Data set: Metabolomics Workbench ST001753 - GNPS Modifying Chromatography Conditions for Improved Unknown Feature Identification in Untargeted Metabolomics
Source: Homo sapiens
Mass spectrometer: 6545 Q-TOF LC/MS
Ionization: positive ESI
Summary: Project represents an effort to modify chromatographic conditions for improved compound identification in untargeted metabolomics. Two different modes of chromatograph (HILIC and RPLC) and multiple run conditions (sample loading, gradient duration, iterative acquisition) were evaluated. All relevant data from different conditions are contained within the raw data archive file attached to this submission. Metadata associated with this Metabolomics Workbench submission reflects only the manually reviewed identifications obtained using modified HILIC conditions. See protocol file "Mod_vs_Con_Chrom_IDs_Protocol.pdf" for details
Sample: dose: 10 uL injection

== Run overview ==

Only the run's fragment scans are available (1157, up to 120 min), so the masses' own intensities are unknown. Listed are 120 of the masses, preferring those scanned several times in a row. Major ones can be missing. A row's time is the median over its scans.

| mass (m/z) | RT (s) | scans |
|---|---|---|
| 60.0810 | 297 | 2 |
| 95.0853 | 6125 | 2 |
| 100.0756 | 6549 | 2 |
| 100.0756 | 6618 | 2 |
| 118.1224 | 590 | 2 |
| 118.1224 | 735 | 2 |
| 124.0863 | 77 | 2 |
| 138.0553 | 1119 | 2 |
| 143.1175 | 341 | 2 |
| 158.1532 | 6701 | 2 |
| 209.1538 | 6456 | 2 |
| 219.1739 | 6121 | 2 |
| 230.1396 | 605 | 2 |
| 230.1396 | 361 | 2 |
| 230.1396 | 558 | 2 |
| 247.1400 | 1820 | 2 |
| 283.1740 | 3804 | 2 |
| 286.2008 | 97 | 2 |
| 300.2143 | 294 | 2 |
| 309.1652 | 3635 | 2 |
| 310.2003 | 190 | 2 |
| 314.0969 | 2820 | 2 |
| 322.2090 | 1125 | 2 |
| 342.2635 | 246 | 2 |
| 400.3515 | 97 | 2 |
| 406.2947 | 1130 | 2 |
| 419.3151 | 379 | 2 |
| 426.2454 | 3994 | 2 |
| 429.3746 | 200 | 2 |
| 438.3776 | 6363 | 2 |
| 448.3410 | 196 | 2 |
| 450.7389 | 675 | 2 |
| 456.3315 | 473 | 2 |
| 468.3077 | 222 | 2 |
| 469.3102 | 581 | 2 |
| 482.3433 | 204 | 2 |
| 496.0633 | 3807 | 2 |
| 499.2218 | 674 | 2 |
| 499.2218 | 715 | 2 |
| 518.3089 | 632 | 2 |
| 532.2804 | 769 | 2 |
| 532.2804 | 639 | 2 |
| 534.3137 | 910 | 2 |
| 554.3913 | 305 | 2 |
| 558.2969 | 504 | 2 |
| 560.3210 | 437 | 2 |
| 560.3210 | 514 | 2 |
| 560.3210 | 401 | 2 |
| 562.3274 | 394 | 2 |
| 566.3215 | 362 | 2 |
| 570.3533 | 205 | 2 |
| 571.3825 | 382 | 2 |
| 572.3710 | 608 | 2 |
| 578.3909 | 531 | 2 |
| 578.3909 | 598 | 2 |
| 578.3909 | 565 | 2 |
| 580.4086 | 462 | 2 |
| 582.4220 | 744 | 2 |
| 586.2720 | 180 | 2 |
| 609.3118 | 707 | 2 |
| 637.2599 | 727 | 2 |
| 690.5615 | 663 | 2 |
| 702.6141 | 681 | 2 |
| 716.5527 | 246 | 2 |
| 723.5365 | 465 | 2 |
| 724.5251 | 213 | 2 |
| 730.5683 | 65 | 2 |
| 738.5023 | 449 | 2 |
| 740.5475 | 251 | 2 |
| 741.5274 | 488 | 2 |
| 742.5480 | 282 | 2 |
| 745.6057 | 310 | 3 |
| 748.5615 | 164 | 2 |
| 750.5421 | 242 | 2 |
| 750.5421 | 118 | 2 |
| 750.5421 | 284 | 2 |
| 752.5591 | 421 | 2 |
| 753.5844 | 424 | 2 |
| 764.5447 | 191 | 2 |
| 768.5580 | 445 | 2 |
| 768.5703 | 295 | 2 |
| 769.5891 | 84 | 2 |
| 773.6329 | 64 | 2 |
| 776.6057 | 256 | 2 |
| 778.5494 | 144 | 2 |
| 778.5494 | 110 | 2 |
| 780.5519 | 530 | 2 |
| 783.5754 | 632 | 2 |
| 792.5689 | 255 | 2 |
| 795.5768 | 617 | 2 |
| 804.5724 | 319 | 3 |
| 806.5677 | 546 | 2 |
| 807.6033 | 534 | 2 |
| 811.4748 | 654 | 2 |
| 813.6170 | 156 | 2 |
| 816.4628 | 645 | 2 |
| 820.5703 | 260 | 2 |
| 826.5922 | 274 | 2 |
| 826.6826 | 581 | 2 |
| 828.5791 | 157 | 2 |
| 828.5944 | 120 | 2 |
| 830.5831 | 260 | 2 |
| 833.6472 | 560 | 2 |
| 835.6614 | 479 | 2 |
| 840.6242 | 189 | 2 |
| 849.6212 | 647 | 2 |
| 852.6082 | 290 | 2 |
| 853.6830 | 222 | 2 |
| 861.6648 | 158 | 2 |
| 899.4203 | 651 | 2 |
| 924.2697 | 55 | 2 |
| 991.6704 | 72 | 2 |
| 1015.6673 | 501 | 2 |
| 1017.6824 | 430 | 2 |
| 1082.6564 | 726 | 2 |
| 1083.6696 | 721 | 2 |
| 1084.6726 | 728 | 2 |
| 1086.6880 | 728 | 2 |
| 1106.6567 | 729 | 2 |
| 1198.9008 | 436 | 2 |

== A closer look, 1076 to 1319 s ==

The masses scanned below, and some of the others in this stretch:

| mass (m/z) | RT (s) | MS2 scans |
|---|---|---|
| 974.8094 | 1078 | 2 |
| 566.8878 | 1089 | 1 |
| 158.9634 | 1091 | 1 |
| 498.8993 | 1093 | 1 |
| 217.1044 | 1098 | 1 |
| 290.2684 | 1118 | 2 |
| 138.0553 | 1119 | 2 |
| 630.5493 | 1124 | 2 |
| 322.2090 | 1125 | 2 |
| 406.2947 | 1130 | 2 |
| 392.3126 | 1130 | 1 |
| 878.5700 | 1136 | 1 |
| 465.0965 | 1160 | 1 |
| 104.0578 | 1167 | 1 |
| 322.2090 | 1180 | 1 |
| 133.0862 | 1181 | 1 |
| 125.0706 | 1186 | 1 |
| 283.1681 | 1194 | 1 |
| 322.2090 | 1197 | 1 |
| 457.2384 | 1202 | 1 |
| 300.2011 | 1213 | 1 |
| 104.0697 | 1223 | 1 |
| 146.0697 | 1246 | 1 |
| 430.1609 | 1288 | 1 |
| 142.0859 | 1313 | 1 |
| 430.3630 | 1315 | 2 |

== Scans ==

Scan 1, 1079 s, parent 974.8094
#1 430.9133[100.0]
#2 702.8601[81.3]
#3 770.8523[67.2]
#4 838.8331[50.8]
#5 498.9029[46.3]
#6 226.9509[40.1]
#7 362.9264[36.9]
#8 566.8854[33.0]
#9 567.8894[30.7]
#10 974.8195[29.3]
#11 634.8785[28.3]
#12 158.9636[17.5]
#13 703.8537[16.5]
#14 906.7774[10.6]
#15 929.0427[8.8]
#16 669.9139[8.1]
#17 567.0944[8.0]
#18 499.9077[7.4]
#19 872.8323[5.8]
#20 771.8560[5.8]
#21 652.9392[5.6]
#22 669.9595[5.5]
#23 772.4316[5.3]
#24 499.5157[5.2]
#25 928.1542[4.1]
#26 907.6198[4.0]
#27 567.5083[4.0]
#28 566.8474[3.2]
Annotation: Likely salt cluster ion.

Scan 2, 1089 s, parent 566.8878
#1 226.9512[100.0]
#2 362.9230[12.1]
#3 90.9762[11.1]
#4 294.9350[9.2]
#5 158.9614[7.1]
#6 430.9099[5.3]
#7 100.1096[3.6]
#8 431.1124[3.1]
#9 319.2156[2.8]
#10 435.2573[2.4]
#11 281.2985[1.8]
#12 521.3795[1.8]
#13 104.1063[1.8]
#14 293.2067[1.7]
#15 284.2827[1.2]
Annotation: Likely salt cluster ion.

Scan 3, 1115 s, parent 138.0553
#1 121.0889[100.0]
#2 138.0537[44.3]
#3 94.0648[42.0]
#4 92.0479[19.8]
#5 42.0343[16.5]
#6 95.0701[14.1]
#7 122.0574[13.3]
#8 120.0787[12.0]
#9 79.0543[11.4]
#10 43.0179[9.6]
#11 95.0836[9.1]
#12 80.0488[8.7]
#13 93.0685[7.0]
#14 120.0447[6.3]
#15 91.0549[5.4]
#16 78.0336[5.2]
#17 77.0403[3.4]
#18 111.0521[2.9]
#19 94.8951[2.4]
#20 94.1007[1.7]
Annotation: Best ion formula, uncertain: C7H8NO2+. This scan alone may not settle the call.

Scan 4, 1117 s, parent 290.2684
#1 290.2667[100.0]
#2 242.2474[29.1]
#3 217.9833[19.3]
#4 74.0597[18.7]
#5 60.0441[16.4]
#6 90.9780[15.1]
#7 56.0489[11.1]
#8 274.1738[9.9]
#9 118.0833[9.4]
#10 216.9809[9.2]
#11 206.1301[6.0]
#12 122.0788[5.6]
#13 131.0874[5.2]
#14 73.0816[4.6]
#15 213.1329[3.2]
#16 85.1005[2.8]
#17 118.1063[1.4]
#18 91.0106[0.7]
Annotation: Best ion formula, uncertain: C16H36NO3+.

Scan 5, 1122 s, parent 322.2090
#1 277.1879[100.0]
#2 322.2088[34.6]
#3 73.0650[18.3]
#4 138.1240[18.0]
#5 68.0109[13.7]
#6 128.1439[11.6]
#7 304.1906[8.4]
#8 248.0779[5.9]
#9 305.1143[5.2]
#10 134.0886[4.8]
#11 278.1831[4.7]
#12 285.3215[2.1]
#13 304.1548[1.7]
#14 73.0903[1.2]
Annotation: Losses from the precursor: CH3NO to 277.1879. Small ions: 128.1439 C8H18N+, 73.0650 C4H9O+. Formula: undetermined. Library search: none.

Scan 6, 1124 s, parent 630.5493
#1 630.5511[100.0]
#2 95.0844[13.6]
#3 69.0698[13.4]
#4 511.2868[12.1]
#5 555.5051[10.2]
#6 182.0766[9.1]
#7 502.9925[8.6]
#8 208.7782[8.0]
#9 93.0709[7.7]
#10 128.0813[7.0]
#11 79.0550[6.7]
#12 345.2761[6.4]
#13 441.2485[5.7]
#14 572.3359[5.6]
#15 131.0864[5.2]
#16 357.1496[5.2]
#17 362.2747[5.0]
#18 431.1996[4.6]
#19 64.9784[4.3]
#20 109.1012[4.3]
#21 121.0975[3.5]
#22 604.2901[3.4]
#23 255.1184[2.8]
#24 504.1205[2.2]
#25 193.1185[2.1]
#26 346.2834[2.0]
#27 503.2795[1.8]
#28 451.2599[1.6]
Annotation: Small ions: 128.0813 C5H10N3O+, 109.1012 C8H13+, 95.0844 C7H11+, 69.0698 C5H9+. Formula: undetermined. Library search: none.

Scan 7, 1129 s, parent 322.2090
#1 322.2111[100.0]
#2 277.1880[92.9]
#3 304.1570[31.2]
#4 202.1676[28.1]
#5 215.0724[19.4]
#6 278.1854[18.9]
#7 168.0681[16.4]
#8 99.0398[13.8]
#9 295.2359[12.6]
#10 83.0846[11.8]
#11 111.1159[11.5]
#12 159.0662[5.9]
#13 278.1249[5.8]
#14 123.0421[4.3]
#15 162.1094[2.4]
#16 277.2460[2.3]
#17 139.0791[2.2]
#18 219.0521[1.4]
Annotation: Losses from the precursor: CH3NO to 277.1880. Small ions: 111.1159 C8H15+, 83.0846 C6H11+. Formula: undetermined. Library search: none.

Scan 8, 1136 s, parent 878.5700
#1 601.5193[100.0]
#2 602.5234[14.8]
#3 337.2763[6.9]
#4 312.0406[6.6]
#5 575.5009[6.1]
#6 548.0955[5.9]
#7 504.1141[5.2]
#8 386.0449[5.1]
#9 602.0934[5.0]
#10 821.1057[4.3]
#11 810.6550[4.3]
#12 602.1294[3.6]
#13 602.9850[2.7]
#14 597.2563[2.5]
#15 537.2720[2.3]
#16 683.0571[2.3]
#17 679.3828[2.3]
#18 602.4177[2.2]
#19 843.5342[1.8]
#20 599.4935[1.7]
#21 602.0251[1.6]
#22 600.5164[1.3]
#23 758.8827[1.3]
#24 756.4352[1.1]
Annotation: Lipid: PI 36:3 (C45H81O13P, [M+NH4]+). Only the total of carbons and double bonds is known.
Peaks: m/z 601.5193 C39H69O4+; m/z 575.5009 C37H67O4+; m/z 312.0406 C16H11NO4P+

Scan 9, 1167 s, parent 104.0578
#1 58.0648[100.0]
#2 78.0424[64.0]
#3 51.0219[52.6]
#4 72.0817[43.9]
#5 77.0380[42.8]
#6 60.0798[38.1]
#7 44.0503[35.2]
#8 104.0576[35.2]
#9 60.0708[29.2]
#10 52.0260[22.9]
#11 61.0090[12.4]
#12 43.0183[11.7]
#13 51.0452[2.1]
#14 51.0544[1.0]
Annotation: Small ions: 58.0648 C3H8N+, 43.0183 C2H3O+. Formula: undetermined. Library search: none.

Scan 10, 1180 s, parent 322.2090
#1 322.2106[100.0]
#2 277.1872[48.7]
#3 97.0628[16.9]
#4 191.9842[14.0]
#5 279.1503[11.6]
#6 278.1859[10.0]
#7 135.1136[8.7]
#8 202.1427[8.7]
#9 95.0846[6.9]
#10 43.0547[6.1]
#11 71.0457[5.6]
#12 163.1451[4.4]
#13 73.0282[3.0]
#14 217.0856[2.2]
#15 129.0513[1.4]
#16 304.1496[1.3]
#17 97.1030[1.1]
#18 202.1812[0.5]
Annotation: Losses from the precursor: CH3NO to 277.1872. Small ions: 95.0846 C7H11+, 73.0282 C3H5O2+, 43.0547 C3H7+. Formula: undetermined. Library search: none.

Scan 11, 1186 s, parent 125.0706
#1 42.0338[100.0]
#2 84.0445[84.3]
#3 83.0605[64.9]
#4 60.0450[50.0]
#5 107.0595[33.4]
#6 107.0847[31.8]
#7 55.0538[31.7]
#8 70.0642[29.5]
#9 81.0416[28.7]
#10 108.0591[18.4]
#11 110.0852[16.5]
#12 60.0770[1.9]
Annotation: Best ion formula, uncertain: C6H9N2O+.
Peaks: m/z 107.0595 C6H7N2+ (loss of H2O); m/z 84.0445 C4H6NO+ (loss of C2H3N); m/z 83.0605 C4H7N2+ (loss of C2H2O); m/z 70.0642 C4H8N+ (loss of C2HNO); m/z 60.0450 C2H6NO+ (loss of C4H3N); m/z 55.0538 C4H7+ (loss of C2H2N2O); m/z 42.0338 C2H4N+ (loss of C4H5NO)

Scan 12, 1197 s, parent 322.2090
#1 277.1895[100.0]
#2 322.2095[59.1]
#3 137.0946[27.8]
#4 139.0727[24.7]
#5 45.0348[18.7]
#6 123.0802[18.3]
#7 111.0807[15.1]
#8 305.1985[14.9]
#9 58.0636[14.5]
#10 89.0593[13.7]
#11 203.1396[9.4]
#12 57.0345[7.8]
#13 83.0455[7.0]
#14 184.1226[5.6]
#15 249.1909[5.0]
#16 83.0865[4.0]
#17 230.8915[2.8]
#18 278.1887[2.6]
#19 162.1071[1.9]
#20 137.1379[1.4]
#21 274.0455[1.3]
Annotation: Small ions: 123.0802 C8H11O+, 111.0807 C7H11O+, 89.0593 C4H9O2+. Formula: undetermined. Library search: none.

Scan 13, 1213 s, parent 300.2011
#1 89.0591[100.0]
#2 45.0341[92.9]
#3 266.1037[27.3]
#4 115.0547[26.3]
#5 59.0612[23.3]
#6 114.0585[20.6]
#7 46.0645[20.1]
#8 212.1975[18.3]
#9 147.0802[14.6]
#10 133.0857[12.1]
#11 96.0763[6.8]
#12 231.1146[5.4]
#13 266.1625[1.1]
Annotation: Ion formula C12H30NO7+; adduct and structure open.
Peaks: m/z 147.0802 C10H11O+; m/z 133.0857 C6H13O3+; m/z 115.0547 C9H7+; m/z 89.0591 C4H9O2+; m/z 45.0341 C2H5O+

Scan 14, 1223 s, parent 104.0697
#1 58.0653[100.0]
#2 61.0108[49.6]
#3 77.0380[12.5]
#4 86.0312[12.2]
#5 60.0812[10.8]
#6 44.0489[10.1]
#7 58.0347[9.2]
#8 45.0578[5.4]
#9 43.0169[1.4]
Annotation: Likely formula C4H9NO2 ([M+H]+, ion C4H10NO2+). Likely class: Carboxylic acids and derivatives.
Peaks: m/z 60.0812 C3H10N+ (loss of CO2); m/z 58.0653 C3H8N+ (loss of CH2O2); m/z 44.0489 C2H6N+ (loss of C2H4O2)
Structure candidates for C4H9NO2 [M+H]+, most likely first: 2-aminobutyric acid, CCC(N)C(=O)O, p=0.10; N-Ethylglycine, CCNCC(=O)O, p=0.03; Dimethylglycine, CN(C)CC(=O)O, p=0.03; something else, p=0.84

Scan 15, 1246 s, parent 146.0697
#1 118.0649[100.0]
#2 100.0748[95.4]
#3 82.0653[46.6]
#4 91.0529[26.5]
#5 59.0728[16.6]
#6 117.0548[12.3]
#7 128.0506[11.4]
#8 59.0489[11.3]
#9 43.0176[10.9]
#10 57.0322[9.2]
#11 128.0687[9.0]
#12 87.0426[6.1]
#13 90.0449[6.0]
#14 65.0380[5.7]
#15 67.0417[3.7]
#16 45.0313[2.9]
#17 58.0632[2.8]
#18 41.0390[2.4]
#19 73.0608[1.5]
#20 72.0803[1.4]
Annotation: Small ions: 118.0649 C8H8N+, 117.0548 C5H9O3+, 82.0653 C5H8N+, 65.0380 C5H5+. Formula: undetermined. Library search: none.

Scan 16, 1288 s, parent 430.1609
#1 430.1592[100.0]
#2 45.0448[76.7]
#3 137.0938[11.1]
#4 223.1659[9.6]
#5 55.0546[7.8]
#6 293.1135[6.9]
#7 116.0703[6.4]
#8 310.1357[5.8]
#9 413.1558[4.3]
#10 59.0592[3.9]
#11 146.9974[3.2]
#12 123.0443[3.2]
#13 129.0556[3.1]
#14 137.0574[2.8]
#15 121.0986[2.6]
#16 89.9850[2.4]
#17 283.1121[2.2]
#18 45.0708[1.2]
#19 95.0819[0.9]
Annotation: Small ions: 116.0703 C5H10NO2+, 55.0546 C4H7+. Formula candidates: C16H29N3NaO7S+ 0.10. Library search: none.

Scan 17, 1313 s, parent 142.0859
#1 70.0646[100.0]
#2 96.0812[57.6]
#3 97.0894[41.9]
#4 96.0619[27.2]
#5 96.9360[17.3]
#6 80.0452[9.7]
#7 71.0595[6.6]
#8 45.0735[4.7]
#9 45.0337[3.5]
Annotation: Best ion formula, uncertain: C7H12NO2+. The call may need more than this one scan.
Peaks: m/z 96.0812 C6H10N+ (loss of CH2O2); m/z 70.0646 C4H8N+ (loss of C3H4O2)

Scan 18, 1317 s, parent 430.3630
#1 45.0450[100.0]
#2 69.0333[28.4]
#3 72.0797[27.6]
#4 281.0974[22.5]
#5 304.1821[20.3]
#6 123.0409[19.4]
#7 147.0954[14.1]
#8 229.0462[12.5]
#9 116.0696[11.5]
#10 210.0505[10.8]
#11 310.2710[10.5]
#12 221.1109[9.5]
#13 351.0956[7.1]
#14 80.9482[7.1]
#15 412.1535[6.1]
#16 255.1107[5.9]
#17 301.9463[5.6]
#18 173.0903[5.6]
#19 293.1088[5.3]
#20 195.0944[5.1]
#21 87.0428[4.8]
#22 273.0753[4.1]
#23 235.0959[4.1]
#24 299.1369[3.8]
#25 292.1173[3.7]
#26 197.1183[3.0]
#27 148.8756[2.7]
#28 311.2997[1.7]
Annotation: Small ions: 116.0696 C5H10NO2+, 69.0333 C4H5O+. Formula: undetermined. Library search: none.

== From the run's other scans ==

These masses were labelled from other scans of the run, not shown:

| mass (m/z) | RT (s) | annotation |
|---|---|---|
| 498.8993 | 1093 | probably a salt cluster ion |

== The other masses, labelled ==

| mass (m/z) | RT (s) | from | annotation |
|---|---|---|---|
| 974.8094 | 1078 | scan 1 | probably a salt cluster ion |
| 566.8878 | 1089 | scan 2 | probably a salt cluster ion |
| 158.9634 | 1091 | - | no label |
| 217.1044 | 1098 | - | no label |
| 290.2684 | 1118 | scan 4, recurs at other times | tentatively C16H36NO3+ (perhaps background, or a peak's tail) |
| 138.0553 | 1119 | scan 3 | tentatively C7H8NO2+ |
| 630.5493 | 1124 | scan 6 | no label |
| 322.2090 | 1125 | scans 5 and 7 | no label |
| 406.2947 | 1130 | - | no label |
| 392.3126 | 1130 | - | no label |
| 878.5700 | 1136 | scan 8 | PI 36:3, C45H81O13P [M+NH4]+ |
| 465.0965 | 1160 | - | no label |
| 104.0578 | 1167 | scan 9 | no label |
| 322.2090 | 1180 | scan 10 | no label |
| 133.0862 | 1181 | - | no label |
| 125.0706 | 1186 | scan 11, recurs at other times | tentatively C6H9N2O+ (perhaps background, or a peak's tail) |
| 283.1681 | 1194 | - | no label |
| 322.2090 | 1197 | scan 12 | no label |
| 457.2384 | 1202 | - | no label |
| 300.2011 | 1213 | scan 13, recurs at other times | C12H30NO7+ (perhaps background, or a peak's tail) |
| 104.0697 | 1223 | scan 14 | probably C4H9NO2 [M+H]+ |
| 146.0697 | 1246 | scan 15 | no label |
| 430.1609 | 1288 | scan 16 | no label |
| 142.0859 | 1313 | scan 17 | tentatively C7H12NO2+ |
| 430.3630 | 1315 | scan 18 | no label |